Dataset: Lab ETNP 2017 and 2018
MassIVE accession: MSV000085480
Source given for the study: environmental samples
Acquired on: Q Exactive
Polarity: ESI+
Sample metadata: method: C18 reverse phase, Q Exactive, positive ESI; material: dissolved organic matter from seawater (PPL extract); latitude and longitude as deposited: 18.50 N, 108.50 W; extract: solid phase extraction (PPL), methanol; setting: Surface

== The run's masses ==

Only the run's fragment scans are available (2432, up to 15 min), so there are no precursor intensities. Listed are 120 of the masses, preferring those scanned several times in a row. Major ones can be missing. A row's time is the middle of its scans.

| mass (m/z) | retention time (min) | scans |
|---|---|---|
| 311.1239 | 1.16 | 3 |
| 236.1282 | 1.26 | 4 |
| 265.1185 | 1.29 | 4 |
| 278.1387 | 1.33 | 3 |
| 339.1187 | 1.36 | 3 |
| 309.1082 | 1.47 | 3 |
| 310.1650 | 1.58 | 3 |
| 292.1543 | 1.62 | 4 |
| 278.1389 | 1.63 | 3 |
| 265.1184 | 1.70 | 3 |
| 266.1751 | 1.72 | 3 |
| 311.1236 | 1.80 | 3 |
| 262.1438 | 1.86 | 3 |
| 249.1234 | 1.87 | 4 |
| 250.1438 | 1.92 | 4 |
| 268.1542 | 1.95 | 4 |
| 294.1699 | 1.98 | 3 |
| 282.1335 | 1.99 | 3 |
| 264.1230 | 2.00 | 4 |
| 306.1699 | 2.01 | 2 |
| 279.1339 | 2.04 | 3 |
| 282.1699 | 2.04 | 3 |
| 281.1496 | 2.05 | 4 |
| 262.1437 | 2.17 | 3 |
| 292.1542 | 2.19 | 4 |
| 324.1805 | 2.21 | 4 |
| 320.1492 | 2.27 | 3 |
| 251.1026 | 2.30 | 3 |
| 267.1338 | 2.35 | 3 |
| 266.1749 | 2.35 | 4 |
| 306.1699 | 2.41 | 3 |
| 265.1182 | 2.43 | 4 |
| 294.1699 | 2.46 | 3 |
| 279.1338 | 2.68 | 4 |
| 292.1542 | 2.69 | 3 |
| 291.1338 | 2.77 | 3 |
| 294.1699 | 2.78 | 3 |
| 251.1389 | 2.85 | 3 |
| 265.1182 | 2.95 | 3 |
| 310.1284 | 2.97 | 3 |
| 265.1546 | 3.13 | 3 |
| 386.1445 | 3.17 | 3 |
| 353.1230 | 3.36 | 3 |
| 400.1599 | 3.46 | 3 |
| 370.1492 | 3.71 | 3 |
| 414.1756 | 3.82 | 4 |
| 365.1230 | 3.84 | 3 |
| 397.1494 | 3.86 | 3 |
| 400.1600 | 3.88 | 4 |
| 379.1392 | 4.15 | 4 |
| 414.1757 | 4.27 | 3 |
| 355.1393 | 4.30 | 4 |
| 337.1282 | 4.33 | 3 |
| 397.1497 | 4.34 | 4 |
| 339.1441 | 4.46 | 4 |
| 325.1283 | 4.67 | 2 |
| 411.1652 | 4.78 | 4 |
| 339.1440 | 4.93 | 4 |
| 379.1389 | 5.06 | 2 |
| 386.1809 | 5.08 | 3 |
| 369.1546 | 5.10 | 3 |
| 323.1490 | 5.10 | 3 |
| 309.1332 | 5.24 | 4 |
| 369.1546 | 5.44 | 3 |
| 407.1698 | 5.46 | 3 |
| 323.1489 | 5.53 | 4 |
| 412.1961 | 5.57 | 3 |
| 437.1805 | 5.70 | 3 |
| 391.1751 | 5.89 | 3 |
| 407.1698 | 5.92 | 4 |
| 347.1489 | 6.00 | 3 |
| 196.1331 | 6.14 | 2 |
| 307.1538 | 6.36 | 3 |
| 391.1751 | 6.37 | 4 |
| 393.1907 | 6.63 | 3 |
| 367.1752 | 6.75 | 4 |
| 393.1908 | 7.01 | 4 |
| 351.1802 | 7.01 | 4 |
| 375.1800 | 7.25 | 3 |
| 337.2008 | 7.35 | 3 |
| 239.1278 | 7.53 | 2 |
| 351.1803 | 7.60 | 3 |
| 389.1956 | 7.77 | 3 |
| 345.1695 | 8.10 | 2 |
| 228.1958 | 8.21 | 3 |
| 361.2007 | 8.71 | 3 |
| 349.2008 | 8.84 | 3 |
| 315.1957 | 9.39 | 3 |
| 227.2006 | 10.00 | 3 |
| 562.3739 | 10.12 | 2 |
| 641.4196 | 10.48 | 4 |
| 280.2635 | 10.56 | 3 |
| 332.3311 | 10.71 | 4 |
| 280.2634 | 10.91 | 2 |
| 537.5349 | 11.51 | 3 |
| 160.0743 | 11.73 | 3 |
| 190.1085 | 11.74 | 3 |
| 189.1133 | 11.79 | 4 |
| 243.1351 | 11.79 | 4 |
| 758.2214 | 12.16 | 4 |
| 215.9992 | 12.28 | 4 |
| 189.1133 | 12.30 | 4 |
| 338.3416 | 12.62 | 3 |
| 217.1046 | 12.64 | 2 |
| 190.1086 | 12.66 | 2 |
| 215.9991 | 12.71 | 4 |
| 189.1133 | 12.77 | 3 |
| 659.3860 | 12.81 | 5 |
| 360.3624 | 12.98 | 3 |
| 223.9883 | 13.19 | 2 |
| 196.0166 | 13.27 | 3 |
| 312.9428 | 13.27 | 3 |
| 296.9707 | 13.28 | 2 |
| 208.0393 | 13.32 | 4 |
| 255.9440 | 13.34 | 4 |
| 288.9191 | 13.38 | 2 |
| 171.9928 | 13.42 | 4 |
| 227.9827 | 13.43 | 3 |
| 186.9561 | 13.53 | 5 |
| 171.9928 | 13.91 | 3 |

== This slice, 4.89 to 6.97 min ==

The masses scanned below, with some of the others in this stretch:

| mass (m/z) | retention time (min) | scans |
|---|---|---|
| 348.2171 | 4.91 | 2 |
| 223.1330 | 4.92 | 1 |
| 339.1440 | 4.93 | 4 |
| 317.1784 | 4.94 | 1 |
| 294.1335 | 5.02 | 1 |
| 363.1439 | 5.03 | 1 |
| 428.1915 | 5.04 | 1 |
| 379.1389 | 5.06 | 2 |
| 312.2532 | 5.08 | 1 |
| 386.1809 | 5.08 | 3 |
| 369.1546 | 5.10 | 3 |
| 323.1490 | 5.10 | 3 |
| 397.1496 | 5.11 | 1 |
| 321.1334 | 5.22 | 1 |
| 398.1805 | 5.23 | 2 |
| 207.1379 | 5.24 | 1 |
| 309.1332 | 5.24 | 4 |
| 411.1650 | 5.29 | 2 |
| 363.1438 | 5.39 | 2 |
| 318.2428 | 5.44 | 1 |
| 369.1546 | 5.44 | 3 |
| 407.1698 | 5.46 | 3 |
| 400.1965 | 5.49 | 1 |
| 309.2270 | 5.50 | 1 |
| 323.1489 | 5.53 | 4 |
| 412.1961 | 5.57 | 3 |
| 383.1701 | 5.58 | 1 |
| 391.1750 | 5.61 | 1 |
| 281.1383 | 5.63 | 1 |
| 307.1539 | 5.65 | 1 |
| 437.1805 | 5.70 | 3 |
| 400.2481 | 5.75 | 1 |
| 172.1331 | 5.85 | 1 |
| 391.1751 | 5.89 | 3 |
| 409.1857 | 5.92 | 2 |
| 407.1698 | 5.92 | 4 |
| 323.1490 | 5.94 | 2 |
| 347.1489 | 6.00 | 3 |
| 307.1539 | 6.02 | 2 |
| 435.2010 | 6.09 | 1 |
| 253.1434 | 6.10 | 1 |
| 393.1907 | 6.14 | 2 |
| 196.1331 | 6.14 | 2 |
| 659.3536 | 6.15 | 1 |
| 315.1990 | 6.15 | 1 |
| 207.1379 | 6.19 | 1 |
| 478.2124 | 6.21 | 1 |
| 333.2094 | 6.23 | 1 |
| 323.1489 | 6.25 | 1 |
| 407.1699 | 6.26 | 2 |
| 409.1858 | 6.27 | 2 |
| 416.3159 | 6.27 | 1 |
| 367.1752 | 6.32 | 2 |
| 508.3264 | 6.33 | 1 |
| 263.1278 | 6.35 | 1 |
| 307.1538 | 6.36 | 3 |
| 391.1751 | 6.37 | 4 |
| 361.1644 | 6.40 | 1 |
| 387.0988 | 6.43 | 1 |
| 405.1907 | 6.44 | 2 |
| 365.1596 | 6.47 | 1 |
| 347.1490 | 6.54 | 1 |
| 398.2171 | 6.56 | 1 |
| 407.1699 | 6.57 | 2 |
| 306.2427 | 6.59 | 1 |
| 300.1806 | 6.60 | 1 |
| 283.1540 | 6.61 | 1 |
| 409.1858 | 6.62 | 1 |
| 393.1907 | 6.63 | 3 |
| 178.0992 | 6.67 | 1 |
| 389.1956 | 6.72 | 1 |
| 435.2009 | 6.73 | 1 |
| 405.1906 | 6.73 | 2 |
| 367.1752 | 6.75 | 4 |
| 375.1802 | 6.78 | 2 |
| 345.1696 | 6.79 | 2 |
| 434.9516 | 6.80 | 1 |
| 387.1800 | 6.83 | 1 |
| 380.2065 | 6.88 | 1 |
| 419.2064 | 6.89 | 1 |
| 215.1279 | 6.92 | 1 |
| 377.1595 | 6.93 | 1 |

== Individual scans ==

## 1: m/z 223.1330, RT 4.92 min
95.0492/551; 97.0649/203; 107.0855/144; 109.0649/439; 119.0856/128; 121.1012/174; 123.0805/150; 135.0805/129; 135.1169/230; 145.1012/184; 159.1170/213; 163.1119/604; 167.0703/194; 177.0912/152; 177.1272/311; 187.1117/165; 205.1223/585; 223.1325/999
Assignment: Level 3: related to the [M+H-H2O]+ ion of 2-(6-hydroxy-6-methyloctyl)-2H-furan-5-one, CCC(C)(O)CCCCCC1C=CC(=O)O1, with +O -H2 (+13.9793 Da). 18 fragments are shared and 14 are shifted. Ion formula C13H19O3+. Probably CH2 oxidized to a carbonyl; the site is not known. The formula is firmer than the structure.
Fragment ions:
223.1325 precursor
205.1223 C13H17O2+ loss of H2O
187.1117 C13H15O+ loss of 2 H2O
177.1272 C12H17O+ loss of CH2O2
167.0703 C9H11O3+ loss of C4H8
163.1119 C11H15O+ loss of C2H4O2
135.1169 C10H15+ loss of C3H4O3
135.0805 C9H11O+ loss of C4H8O2
123.0805 C8H11O+ loss of C5H8O2
119.0856 C9H11+ loss of C4H8O3
109.0649 C7H9O+ loss of C6H10O2
107.0855 C8H11+ loss of C5H8O3
97.0649 C6H9O+ loss of C7H10O2
95.0492 C6H7O+ loss of C7H12O2

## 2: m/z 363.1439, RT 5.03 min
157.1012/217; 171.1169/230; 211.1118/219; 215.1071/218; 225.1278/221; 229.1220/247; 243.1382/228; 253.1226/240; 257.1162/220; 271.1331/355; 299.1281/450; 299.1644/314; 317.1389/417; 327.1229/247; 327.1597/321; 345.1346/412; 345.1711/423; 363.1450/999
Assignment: Composition C19H23O7+; not identified further.
Fragment ions:
363.1450 precursor
327.1229 C19H19O5+ loss of 2 H2O
317.1389 C18H21O5+ loss of CH2O2
299.1281 C18H19O4+ loss of CH2O2 + H2O
271.1331 C17H19O3+ loss of C2H4O4
253.1226 C17H17O2+ loss of C2H6O5
243.1382 C16H19O2+ loss of C3H4O5
229.1220 C15H17O2+ loss of C4H6O5
225.1278 C16H17O+ loss of C3H6O6
215.1071 C14H15O2+ loss of C5H8O5
211.1118 C15H15O+ loss of C4H8O6
171.1169 C13H15+ loss of C6H8O7
157.1012 C12H13+

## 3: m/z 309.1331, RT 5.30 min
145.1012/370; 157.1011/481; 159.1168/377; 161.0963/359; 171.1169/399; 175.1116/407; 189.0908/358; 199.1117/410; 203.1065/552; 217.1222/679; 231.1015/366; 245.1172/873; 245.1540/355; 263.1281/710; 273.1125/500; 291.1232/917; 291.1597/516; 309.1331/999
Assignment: C16H21O6+; most likely C16H20O6 as [M+H]+. No structure assigned.
Fragment ions:
309.1331 precursor
291.1232 C16H19O5+ loss of H2O
273.1125 C16H17O4+ loss of 2 H2O
263.1281 C15H19O4+ loss of CH2O2
245.1172 C15H17O3+ loss of CH2O2 + H2O
231.1015 C14H15O3+ loss of C2H6O3
217.1222 C14H17O2+ loss of C2H4O4
203.1065 C13H15O2+ loss of C3H6O4
199.1117 C14H15O+ loss of C2H6O5
189.0908 C12H13O2+ loss of C4H8O4
175.1116 C12H15O+ loss of C4H6O5
171.1169 C13H15+ loss of C3H6O6
161.0963 C11H13O+ loss of C5H8O5
159.1168 C12H15+ loss of C4H6O6
157.1011 C12H13+ loss of C4H8O6

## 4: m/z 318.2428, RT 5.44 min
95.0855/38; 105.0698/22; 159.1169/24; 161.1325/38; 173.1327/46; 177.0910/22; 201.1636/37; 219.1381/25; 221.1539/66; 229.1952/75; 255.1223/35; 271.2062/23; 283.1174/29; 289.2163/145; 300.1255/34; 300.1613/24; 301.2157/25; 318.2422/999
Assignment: C20H32NO2+; most likely C20H31NO2 as [M+H]+. No structure assigned.
Fragment ions:
318.2422 precursor
301.2157 C20H29O2+ loss of NH3
289.2163 C19H29O2+ loss of CH3N
271.2062 C19H27O+ loss of CH5NO
229.1952 C17H25+ loss of C3H7NO2
221.1539 C14H21O2+ loss of C6H11N
219.1381 C14H19O2+ loss of C6H13N
201.1636 C15H21+ loss of C5H11NO2
177.0910 C11H13O2+ loss of C9H19N
173.1327 C13H17+ loss of C7H15NO2
161.1325 C12H17+ loss of C8H15NO2
159.1169 C12H15+ loss of C8H17NO2
105.0698 C8H9+
95.0855 C7H11+

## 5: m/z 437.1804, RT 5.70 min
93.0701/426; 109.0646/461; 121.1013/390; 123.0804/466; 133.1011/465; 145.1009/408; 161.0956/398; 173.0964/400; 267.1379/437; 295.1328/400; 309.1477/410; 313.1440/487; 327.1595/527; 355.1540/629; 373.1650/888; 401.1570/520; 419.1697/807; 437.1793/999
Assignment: C22H29O9+; most likely C22H28O9 as [M+H]+. No structure assigned. Likely class: Prenol lipids.
Fragment ions:
437.1793 precursor
419.1697 C22H27O8+ loss of H2O
373.1650 C21H25O6+ loss of CH2O2 + H2O
355.1540 C21H23O5+
327.1595 C20H23O4+ loss of C2H6O5
313.1440 C19H21O4+ loss of C3H8O5
309.1477 C20H21O3+
295.1328 C19H19O3+
267.1379 C18H19O2+ loss of C4H10O7
173.0964 C12H13O+
161.0956 C11H13O+
123.0804 C8H11O+
109.0646 C7H9O+
93.0701 C7H9+

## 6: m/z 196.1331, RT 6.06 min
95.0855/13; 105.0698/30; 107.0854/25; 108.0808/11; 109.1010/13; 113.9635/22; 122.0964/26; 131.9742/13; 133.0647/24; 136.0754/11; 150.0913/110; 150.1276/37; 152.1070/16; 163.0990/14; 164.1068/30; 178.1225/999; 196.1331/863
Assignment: Composition C11H18NO2+; not identified further.
Fragment ions:
196.1331 precursor
178.1225 C11H16NO+ loss of H2O
150.0913 C9H12NO+ loss of C2H6O

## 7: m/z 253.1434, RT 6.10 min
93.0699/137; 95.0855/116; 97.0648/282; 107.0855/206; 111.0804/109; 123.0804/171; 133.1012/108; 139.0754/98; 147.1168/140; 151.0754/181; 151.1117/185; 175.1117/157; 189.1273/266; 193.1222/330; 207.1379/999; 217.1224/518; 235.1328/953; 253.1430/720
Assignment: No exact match. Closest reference: artemisinin, CC1CCC2C(C)C(=O)OC3OC4(C)CCC1C32OO4 ([M+H-H2O]+ 265.1434), shifted by -12.0000 (-C). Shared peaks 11, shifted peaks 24. That gives C14H21O4+. The link is tentative.
Fragment ions:
253.1430 precursor
235.1328 C14H19O3+ loss of H2O
217.1224 C14H17O2+ loss of 2 H2O
207.1379 C13H19O2+ loss of CH2O2
193.1222 C12H17O2+ loss of C2H4O2
189.1273 C13H17O+ loss of CH2O2 + H2O
175.1117 C12H15O+ loss of C2H6O3
151.1117 C10H15O+ loss of C4H6O3
151.0754 C9H11O2+ loss of C5H10O2
147.1168 C11H15+ loss of C3H6O4
139.0754 C8H11O2+ loss of C6H10O2
123.0804 C8H11O+ loss of C6H10O3
111.0804 C7H11O+ loss of C7H10O3
107.0855 C8H11+ loss of C6H10O4
97.0648 C6H9O+ loss of C8H12O3
95.0855 C7H11+ loss of C7H10O4
93.0699 C7H9+ loss of C7H12O4

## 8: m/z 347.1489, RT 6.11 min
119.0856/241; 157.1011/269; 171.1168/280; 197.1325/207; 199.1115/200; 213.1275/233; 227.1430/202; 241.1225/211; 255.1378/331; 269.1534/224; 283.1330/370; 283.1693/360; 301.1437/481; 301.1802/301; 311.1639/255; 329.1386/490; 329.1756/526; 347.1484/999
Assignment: C19H23O6+; most likely C19H22O6 as [M+H]+. No structure assigned.
Fragment ions:
347.1484 precursor
329.1386 C19H21O5+ loss of H2O
301.1437 C18H21O4+ loss of CH2O2
283.1330 C18H19O3+ loss of CH2O2 + H2O
269.1534 C18H21O2+ loss of CH2O4
255.1378 C17H19O2+ loss of C2H4O4
241.1225 C16H17O2+ loss of C3H6O4
227.1430 C16H19O+ loss of C3H4O5
213.1275 C15H17O+ loss of C4H6O5
199.1115 C14H15O+ loss of C5H8O5
197.1325 C15H17+ loss of C4H6O6
171.1168 C13H15+ loss of C6H8O6
157.1011 C12H13+ loss of C7H10O6
119.0856 C9H11+
Possible structures for C19H22O6 [M+H]+ (probability):
Gibberellic acid, C=C1CC23CC1(O)CCC2C12C=CC(O)C(C)(C(=O)O1)C2C3C(=O)O 17%
Ponalactone A, CC(C)C1OC(=O)C=C2C1=CC1OC(=O)C3(C)C(O)C4OC4C2(C)C13 6%
none of these 77%

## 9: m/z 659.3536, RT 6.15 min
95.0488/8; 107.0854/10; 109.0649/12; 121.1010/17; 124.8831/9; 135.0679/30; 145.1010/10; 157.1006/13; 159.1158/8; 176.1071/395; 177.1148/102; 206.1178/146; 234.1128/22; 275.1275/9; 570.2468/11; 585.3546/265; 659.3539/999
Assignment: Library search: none. Candidate ion formulas, none certain: C35H51N2O10+ 0.29. Mass differences fit C2H2O3 to 585.3546.

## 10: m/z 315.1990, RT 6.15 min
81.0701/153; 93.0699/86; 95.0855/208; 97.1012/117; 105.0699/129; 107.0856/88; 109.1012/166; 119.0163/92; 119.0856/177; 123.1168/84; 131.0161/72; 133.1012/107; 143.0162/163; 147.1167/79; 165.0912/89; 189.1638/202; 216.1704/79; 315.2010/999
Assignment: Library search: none. Candidate ion formulas, none certain: C17H31O3S+ 0.59. Under C17H31O3S+: fragments: 189.1638 C14H21+, 165.0912 C10H13O2+, 147.1167 C11H15+, 143.0162 C6H7O2S+, 131.0161 C5H7O2S+, 123.1168 C9H15+, 119.0856 C9H11+, 119.0163 C4H7O2S+, 109.1012 C8H13+, 107.0856 C8H11+, 105.0699 C8H9+, 97.1012 C7H13+, 95.0855 C7H11+, 93.0699 C7H9+, 81.0701 C6H9+.

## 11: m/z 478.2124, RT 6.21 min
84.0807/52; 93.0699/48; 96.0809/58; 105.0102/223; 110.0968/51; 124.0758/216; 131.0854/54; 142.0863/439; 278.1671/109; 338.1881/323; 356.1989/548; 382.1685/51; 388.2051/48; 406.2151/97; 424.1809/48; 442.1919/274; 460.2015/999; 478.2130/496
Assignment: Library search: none. No confident formula. Mass differences fit H2O to 460.2015, 2 H2O to 442.1919. Low-mass fragments fit 142.0863 C7H12NO2+, 131.0854 C10H11+, 124.0758 C7H10NO+, 110.0968 C7H12N+, 96.0809 C6H10N+, 84.0807 C5H10N+.

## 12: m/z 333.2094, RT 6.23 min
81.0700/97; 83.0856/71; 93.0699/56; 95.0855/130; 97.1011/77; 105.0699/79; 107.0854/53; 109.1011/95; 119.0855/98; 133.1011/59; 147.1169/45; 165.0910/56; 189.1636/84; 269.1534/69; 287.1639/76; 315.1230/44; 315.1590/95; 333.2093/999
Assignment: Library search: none. Candidate ion formulas, none certain: C17H33O4S+ 0.11. Low-mass fragments fit 147.1169 C11H15+, 119.0855 C9H11+, 109.1011 C8H13+, 107.0854 C8H11+, 105.0699 C8H9+, 97.1011 C7H13+, 95.0855 C7H11+, 93.0699 C7H9+, 83.0856 C6H11+, 81.0700 C6H9+.

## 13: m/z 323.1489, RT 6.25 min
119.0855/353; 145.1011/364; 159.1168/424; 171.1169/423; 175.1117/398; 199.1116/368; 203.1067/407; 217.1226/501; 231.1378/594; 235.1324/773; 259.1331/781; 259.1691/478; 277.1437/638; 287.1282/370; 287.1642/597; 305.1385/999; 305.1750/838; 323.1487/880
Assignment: C17H23O6+; most likely C17H22O6 as [M+H]+. No structure assigned.
Fragment ions:
323.1487 precursor
305.1385 C17H21O5+ loss of H2O
287.1282 C17H19O4+ loss of 2 H2O
277.1437 C16H21O4+ loss of CH2O2
259.1331 C16H19O3+ loss of CH2O2 + H2O
235.1324 C14H19O3+ loss of C3H4O3
231.1378 C15H19O2+ loss of C2H4O4
217.1226 C14H17O2+ loss of C3H6O4
203.1067 C13H15O2+ loss of C4H8O4
199.1116 C14H15O+ loss of C3H8O5
175.1117 C12H15O+ loss of C5H8O5
171.1169 C13H15+ loss of C4H8O6
159.1168 C12H15+ loss of C5H8O6
119.0855 C9H11+

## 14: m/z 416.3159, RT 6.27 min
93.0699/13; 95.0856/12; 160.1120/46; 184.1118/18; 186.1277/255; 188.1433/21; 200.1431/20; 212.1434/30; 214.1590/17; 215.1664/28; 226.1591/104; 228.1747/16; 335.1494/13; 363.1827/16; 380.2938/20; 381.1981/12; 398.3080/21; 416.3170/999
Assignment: Composition C26H42NO3+; not identified further.
Fragment ions:
416.3170 precursor
380.2938 C26H38NO+ loss of 2 H2O
228.1747 C16H22N+ loss of C10H20O3
226.1591 C16H20N+ loss of C10H22O3
215.1664 C15H21N+•
214.1590 C15H20N+
212.1434 C15H18N+
200.1431 C14H18N+
188.1433 C13H18N+
186.1277 C13H16N+
184.1118 C13H14N+
160.1120 C11H14N+
95.0856 C7H11+
93.0699 C7H9+

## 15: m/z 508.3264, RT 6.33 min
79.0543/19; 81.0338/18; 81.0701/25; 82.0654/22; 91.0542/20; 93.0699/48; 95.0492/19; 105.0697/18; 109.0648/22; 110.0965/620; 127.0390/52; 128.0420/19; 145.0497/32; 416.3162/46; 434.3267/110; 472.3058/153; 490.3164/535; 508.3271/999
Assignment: Composition C28H46NO7+; not identified further.
Fragment ions:
508.3271 precursor
490.3164 C28H44NO6+ loss of H2O
472.3058 C28H42NO5+ loss of 2 H2O
434.3267 C26H44NO4+ loss of C2H2O3
416.3162 C26H42NO3+ loss of C2H4O4
145.0497 C6H9O4+
127.0390 C6H7O3+
110.0965 C7H12N+
93.0699 C7H9+
81.0701 C6H9+

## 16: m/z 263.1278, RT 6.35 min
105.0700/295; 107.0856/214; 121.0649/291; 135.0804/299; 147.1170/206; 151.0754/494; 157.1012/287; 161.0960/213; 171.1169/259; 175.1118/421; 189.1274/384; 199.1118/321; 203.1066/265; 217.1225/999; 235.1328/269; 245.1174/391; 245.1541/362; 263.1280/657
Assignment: Composition C15H19O4+; not identified further.
Fragment ions:
263.1280 precursor
245.1174 C15H17O3+ loss of H2O
235.1328 C14H19O3+ loss of CO
217.1225 C14H17O2+ loss of CH2O2
203.1066 C13H15O2+ loss of C2H4O2
199.1118 C14H15O+ loss of CH2O2 + H2O
189.1274 C13H17O+ loss of C2H2O3
175.1118 C12H15O+ loss of C3H4O3
171.1169 C13H15+ loss of C2H4O4
161.0960 C11H13O+ loss of C4H6O3
157.1012 C12H13+ loss of C3H6O4
151.0754 C9H11O2+ loss of C6H8O2
147.1170 C11H15+ loss of C4H4O4
135.0804 C9H11O+ loss of C6H8O3
121.0649 C8H9O+ loss of C7H10O3
107.0856 C8H11+ loss of C7H8O4
105.0700 C8H9+ loss of C7H10O4

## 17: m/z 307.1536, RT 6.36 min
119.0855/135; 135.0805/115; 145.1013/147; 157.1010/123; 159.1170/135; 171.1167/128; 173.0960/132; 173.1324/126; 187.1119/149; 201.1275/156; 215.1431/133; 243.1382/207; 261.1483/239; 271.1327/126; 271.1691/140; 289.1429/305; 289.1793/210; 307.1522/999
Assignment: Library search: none. No confident formula. Mass differences fit H2O to 289.1429, 2 H2O to 271.1327, CH2O2 to 261.1483, CH2O2 + H2O to 243.1382. Low-mass fragments fit 173.1324 C13H17+, 171.1167 C13H15+, 159.1170 C12H15+, 157.1010 C12H13+, 135.0805 C9H11O+, 119.0855 C9H11+.

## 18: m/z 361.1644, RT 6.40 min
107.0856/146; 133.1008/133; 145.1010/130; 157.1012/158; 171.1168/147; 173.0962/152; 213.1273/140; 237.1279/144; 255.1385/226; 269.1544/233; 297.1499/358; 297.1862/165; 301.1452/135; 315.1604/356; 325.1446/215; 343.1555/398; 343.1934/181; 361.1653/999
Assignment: C20H25O6+; most likely C20H24O6 as [M+H]+. No structure assigned.
Fragment ions:
361.1653 precursor
269.1544 C18H21O2+ loss of C2H4O4
255.1385 C17H19O2+ loss of C3H6O4
237.1279 C17H17O+ loss of C3H8O5
213.1273 C15H17O+ loss of C5H8O5
173.0962 C12H13O+ loss of C8H12O5
171.1168 C13H15+ loss of C7H10O6
157.1012 C12H13+
107.0856 C8H11+

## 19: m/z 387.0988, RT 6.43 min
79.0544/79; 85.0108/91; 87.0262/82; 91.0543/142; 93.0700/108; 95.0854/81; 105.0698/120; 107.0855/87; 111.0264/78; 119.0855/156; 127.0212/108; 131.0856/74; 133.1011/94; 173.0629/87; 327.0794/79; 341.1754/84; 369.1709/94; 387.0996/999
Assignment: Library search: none. Candidate ion formulas, none certain: C17H20N2NaO5S+ 0.10. Low-mass fragments fit 131.0856 C10H11+, 119.0855 C9H11+, 107.0855 C8H11+, 105.0698 C8H9+, 95.0854 C7H11+, 93.0700 C7H9+, 91.0543 C7H7+, 79.0544 C6H7+.

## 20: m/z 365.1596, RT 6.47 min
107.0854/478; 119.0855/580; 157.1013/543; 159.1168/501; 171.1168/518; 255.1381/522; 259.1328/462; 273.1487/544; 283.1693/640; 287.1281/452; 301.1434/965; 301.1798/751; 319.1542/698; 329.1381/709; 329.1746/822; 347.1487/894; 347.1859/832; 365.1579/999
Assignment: C19H25O7+; most likely C19H24O7 as [M+H]+. No structure assigned.
Fragment ions:
365.1579 precursor
347.1487 C19H23O6+ loss of H2O
329.1381 C19H21O5+ loss of 2 H2O
319.1542 C18H23O5+ loss of CH2O2
301.1434 C18H21O4+ loss of CH2O2 + H2O
287.1281 C17H19O4+ loss of C2H6O3
273.1487 C17H21O3+ loss of C2H4O4
259.1328 C16H19O3+ loss of C3H6O4
255.1381 C17H19O2+ loss of C2H6O5
171.1168 C13H15+ loss of C6H10O7
159.1168 C12H15+
157.1013 C12H13+
119.0855 C9H11+
107.0854 C8H11+

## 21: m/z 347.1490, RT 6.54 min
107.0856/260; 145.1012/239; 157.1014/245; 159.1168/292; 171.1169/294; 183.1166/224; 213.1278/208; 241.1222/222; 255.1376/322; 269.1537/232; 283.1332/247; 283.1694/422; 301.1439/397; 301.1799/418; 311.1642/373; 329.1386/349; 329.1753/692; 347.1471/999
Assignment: C19H23O6+; most likely C19H22O6 as [M+H]+. No structure assigned.
Fragment ions:
347.1471 precursor
329.1386 C19H21O5+ loss of H2O
301.1439 C18H21O4+ loss of CH2O2
283.1332 C18H19O3+ loss of CH2O2 + H2O
269.1537 C18H21O2+ loss of CH2O4
255.1376 C17H19O2+ loss of C2H4O4
241.1222 C16H17O2+ loss of C3H6O4
213.1278 C15H17O+ loss of C4H6O5
183.1166 C14H15+ loss of C5H8O6
171.1169 C13H15+ loss of C6H8O6
159.1168 C12H15+ loss of C7H8O6
157.1014 C12H13+ loss of C7H10O6
107.0856 C8H11+

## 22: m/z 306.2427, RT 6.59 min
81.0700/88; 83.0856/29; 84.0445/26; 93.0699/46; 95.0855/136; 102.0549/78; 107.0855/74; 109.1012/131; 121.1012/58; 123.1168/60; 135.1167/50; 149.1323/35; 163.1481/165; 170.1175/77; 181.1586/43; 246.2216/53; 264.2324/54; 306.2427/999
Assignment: Composition C19H32NO2+; not identified further.
Fragment ions:
306.2427 precursor
264.2324 C17H30NO+ loss of C2H2O
246.2216 C17H28N+ loss of C2H4O2
181.1586 C12H21O+ loss of C7H11NO
170.1175 C9H16NO2+ loss of C10H16
163.1481 C12H19+ loss of C7H13NO2
149.1323 C11H17+ loss of C8H15NO2
135.1167 C10H15+ loss of C9H17NO2
123.1168 C9H15+ loss of C10H17NO2
109.1012 C8H13+ loss of C11H19NO2
107.0855 C8H11+ loss of C11H21NO2
102.0549 C4H8NO2+
95.0855 C7H11+
93.0699 C7H9+
84.0445 C4H6NO+
83.0856 C6H11+
81.0700 C6H9+

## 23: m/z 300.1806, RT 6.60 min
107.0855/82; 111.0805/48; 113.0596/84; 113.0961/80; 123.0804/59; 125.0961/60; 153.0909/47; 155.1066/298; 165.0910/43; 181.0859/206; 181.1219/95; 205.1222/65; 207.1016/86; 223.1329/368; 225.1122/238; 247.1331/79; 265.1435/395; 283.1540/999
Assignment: C15H26NO5+; most likely C15H22O5 as [M+NH4]+. No structure assigned.
Fragment ions:
283.1540 C15H23O5+ loss of NH3
265.1435 C15H21O4+ loss of H2O + NH3
247.1331 C15H19O3+ loss of 2 H2O + NH3
225.1122 C12H17O4+ loss of C3H9NO
223.1329 C13H19O3+ loss of C2H7NO2
207.1016 C12H15O3+
205.1222 C13H17O2+
181.1219 C11H17O2+ loss of C4H9NO3
181.0859 C10H13O3+ loss of C5H13NO2
165.0910 C10H13O2+ loss of C5H13NO3
155.1066 C9H15O2+ loss of C6H11NO3
153.0909 C9H13O2+ loss of C6H13NO3
125.0961 C8H13O+ loss of C7H13NO4
123.0804 C8H11O+ loss of C7H15NO4
113.0961 C7H13O+ loss of C8H13NO4
113.0596 C6H9O2+ loss of C9H17NO3
111.0805 C7H11O+ loss of C8H15NO4
107.0855 C8H11+ loss of C7H15NO5

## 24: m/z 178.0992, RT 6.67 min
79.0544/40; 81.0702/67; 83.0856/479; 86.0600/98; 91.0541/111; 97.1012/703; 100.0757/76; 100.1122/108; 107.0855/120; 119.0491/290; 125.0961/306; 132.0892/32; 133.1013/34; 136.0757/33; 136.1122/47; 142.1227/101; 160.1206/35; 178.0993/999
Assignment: Tentatively 8-chlorooctanamide, NC(=O)CCCCCCCCl (C8H16ClNO, [M+H]+).
Fragment ions:
178.0993 precursor
142.1227 C8H16NO+ loss of HCl
100.1122 C6H14N+ loss of C2H3ClO
100.0757 C5H10NO+ loss of C3H7Cl
97.1012 C7H13+ loss of CH4ClNO
86.0600 C4H8NO+ loss of C4H9Cl
83.0856 C6H11+ loss of C2H6ClNO
81.0702 C6H9+
79.0544 C6H7+
Possible structures for C8H16ClNO [M+H]+ (probability):
8-chlorooctanamide, NC(=O)CCCCCCCCl 62%
none of these 38%

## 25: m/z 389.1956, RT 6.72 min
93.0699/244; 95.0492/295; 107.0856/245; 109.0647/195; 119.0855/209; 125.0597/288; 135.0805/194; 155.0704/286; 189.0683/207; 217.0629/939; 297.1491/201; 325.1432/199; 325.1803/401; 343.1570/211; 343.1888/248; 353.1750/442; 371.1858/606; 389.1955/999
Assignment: C22H29O6+; most likely C22H28O6 as [M+H]+. No structure assigned.
Fragment ions:
389.1955 precursor
371.1858 C22H27O5+ loss of H2O
353.1750 C22H25O4+ loss of 2 H2O
325.1803 C21H25O3+ loss of CH2O2 + H2O
325.1432 C20H21O4+
297.1491 C19H21O3+ loss of C3H8O3
155.0704 C8H11O3+
135.0805 C9H11O+
125.0597 C7H9O2+
119.0855 C9H11+
109.0647 C7H9O+
107.0856 C8H11+
95.0492 C6H7O+
93.0699 C7H9+

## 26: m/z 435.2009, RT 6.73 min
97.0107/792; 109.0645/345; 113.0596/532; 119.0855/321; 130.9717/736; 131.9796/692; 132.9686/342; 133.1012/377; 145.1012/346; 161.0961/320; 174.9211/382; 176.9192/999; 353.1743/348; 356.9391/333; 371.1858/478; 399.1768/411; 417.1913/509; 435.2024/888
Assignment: Composition C23H31O8+; not identified further.
Fragment ions:
435.2024 precursor
417.1913 C23H29O7+ loss of H2O
371.1858 C22H27O5+ loss of CH2O2 + H2O
353.1743 C22H25O4+
161.0961 C11H13O+
119.0855 C9H11+
113.0596 C6H9O2+
109.0645 C7H9O+

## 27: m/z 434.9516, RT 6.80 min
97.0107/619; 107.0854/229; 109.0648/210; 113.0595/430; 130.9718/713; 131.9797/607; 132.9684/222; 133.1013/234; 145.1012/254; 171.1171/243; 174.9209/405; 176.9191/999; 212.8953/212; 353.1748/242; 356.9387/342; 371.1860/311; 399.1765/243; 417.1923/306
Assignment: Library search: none. No confident formula. Low-mass fragments fit 171.1171 C13H15+, 113.0595 C6H9O2+, 109.0648 C7H9O+, 107.0854 C8H11+.

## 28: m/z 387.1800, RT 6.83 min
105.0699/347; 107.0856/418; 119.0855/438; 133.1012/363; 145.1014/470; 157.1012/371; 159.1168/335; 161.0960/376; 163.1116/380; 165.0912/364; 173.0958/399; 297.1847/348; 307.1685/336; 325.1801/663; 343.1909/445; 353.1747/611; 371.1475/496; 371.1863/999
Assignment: Composition C22H27O6+; not identified further. This scan alone may not settle the call.
Fragment ions:
343.1909 C21H27O4+ loss of CO2
325.1801 C21H25O3+ loss of CH2O3
307.1685 C21H23O2+ loss of CH4O4
297.1847 C20H25O2+ loss of C2H2O4
173.0958 C12H13O+
165.0912 C10H13O2+
163.1116 C11H15O+
161.0960 C11H13O+
159.1168 C12H15+
157.1012 C12H13+
119.0855 C9H11+
107.0856 C8H11+
105.0699 C8H9+

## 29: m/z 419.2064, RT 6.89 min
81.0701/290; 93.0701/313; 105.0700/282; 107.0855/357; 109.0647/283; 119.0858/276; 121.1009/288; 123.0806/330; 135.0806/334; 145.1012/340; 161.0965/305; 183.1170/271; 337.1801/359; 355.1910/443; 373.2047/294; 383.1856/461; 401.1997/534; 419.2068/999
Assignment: C23H31O7+; most likely C23H30O7 as [M+H]+. No structure assigned.
Fragment ions:
419.2068 precursor
383.1856 C23H27O5+ loss of 2 H2O
355.1910 C22H27O4+ loss of CH2O2 + H2O
337.1801 C22H25O3+
183.1170 C14H15+
161.0965 C11H13O+
135.0806 C9H11O+
123.0806 C8H11O+
119.0858 C9H11+
109.0647 C7H9O+
107.0855 C8H11+
105.0700 C8H9+
93.0701 C7H9+
81.0701 C6H9+

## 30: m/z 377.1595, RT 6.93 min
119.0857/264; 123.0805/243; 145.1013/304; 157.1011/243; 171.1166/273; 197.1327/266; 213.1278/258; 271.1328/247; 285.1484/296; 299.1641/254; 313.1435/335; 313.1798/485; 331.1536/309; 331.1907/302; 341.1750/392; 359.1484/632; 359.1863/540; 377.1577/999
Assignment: C20H25O7+; most likely C20H24O7 as [M+H]+. No structure assigned.
Fragment ions:
377.1577 precursor
359.1484 C20H23O6+ loss of H2O
331.1536 C19H23O5+ loss of CH2O2
313.1435 C19H21O4+ loss of CH2O2 + H2O
299.1641 C19H23O3+ loss of CH2O4
285.1484 C18H21O3+ loss of C2H4O4
271.1328 C17H19O3+ loss of C3H6O4
213.1278 C15H17O+ loss of C5H8O6
197.1327 C15H17+ loss of C5H8O7
171.1166 C13H15+
157.1011 C12H13+
123.0805 C8H11O+
119.0857 C9H11+

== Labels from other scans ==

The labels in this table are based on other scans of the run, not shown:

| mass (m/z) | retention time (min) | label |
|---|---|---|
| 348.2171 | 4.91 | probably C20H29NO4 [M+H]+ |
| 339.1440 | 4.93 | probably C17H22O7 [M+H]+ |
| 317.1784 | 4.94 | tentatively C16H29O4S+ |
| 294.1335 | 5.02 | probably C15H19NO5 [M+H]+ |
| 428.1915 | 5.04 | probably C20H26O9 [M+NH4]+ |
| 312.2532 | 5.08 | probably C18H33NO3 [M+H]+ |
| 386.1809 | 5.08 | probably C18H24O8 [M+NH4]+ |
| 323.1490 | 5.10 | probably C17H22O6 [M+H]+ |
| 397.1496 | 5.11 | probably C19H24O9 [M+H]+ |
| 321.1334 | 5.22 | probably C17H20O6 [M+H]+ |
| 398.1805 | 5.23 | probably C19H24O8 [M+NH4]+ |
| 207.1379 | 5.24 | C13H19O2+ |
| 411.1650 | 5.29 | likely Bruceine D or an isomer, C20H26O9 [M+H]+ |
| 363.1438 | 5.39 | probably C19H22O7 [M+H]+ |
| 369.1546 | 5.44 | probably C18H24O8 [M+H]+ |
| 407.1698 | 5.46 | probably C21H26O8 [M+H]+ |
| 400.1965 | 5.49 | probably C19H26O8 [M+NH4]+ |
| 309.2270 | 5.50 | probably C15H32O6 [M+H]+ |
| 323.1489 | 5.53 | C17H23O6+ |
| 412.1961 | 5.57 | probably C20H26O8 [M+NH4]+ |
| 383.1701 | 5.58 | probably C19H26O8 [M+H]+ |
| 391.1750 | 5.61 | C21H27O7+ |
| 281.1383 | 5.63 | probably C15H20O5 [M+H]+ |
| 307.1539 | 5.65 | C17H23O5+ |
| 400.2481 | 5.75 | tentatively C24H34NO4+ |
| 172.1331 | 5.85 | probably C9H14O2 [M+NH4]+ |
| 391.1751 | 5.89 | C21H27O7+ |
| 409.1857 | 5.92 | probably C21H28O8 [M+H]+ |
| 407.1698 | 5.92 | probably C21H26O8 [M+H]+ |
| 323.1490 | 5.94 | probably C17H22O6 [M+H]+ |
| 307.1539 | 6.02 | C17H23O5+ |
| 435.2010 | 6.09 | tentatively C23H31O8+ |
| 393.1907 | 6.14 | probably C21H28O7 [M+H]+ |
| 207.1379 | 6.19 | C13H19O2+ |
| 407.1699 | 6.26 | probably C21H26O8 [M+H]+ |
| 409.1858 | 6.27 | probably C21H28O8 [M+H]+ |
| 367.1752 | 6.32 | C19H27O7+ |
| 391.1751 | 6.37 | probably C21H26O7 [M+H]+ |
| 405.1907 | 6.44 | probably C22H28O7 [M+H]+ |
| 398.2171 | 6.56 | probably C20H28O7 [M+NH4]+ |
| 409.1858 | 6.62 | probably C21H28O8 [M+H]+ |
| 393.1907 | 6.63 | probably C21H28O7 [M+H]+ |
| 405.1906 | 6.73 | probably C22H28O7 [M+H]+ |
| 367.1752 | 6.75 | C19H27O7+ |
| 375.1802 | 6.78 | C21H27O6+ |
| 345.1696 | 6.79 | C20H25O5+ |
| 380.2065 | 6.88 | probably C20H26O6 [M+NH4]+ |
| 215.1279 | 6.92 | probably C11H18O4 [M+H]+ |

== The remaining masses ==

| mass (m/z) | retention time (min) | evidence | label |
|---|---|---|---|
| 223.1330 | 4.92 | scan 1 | C13H19O3+ |
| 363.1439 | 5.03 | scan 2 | C19H23O7+ |
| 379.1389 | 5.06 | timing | probably [M+H-H2O]+ of the molecule that gives 397.1496 (C19H24O9) |
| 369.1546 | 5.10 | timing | probably [M+H]+ of the molecule that gives 386.1809 (C18H24O8) |
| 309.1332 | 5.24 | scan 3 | probably C16H20O6 [M+H]+ |
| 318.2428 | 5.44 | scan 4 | probably C20H31NO2 [M+H]+ |
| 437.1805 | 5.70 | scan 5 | probably C22H28O9 [M+H]+ |
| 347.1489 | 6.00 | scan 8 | probably C19H22O6 [M+H]+ |
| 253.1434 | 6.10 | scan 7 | C14H21O4+ |
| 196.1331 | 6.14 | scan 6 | C11H18NO2+ |
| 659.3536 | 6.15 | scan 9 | unknown |
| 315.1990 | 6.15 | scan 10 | unknown |
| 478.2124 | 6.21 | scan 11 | unknown |
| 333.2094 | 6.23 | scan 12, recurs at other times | unknown (perhaps background, or a peak's tail) |
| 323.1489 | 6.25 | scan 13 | probably C17H22O6 [M+H]+ |
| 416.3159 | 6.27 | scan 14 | C26H42NO3+ |
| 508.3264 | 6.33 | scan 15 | C28H46NO7+ |
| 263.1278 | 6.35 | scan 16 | C15H19O4+ |
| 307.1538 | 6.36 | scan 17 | unknown |
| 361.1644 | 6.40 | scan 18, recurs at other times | probably C20H24O6 [M+H]+ (perhaps background, or a peak's tail) |
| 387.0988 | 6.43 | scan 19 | unknown |
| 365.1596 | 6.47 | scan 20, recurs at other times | probably C19H24O7 [M+H]+ (perhaps background, or a peak's tail) |
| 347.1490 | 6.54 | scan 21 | probably C19H22O6 [M+H]+ |
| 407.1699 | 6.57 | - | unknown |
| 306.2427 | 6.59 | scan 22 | C19H32NO2+ |
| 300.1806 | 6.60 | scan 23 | probably C15H22O5 [M+NH4]+ |
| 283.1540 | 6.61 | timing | probably [M+H]+ of the molecule that gives 300.1806 (C15H22O5) |
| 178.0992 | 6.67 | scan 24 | tentatively 8-chlorooctanamide, C8H16ClNO [M+H]+ |
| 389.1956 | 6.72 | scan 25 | probably C22H28O6 [M+H]+ |
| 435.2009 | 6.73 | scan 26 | C23H31O8+ |
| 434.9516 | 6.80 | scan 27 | unknown |
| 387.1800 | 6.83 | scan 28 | probably C22H27O6+ |
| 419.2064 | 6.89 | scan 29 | probably C23H30O7 [M+H]+ |
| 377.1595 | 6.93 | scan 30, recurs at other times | probably C20H24O7 [M+H]+ (perhaps background, or a peak's tail) |

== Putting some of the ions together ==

- At 5.08 min, 2 masses probably come from one molecule, C18H24O8: 386.1809 [M+NH4]+ and 369.1546 [M+H]+.
- At 5.11 min, 2 masses probably come from one molecule, C19H24O9: 397.1496 [M+H]+ and 379.1389 [M+H-H2O]+.
- At 6.60 min, 2 masses probably come from one molecule, C15H22O5: 300.1806 [M+NH4]+ and 283.1540 [M+H]+.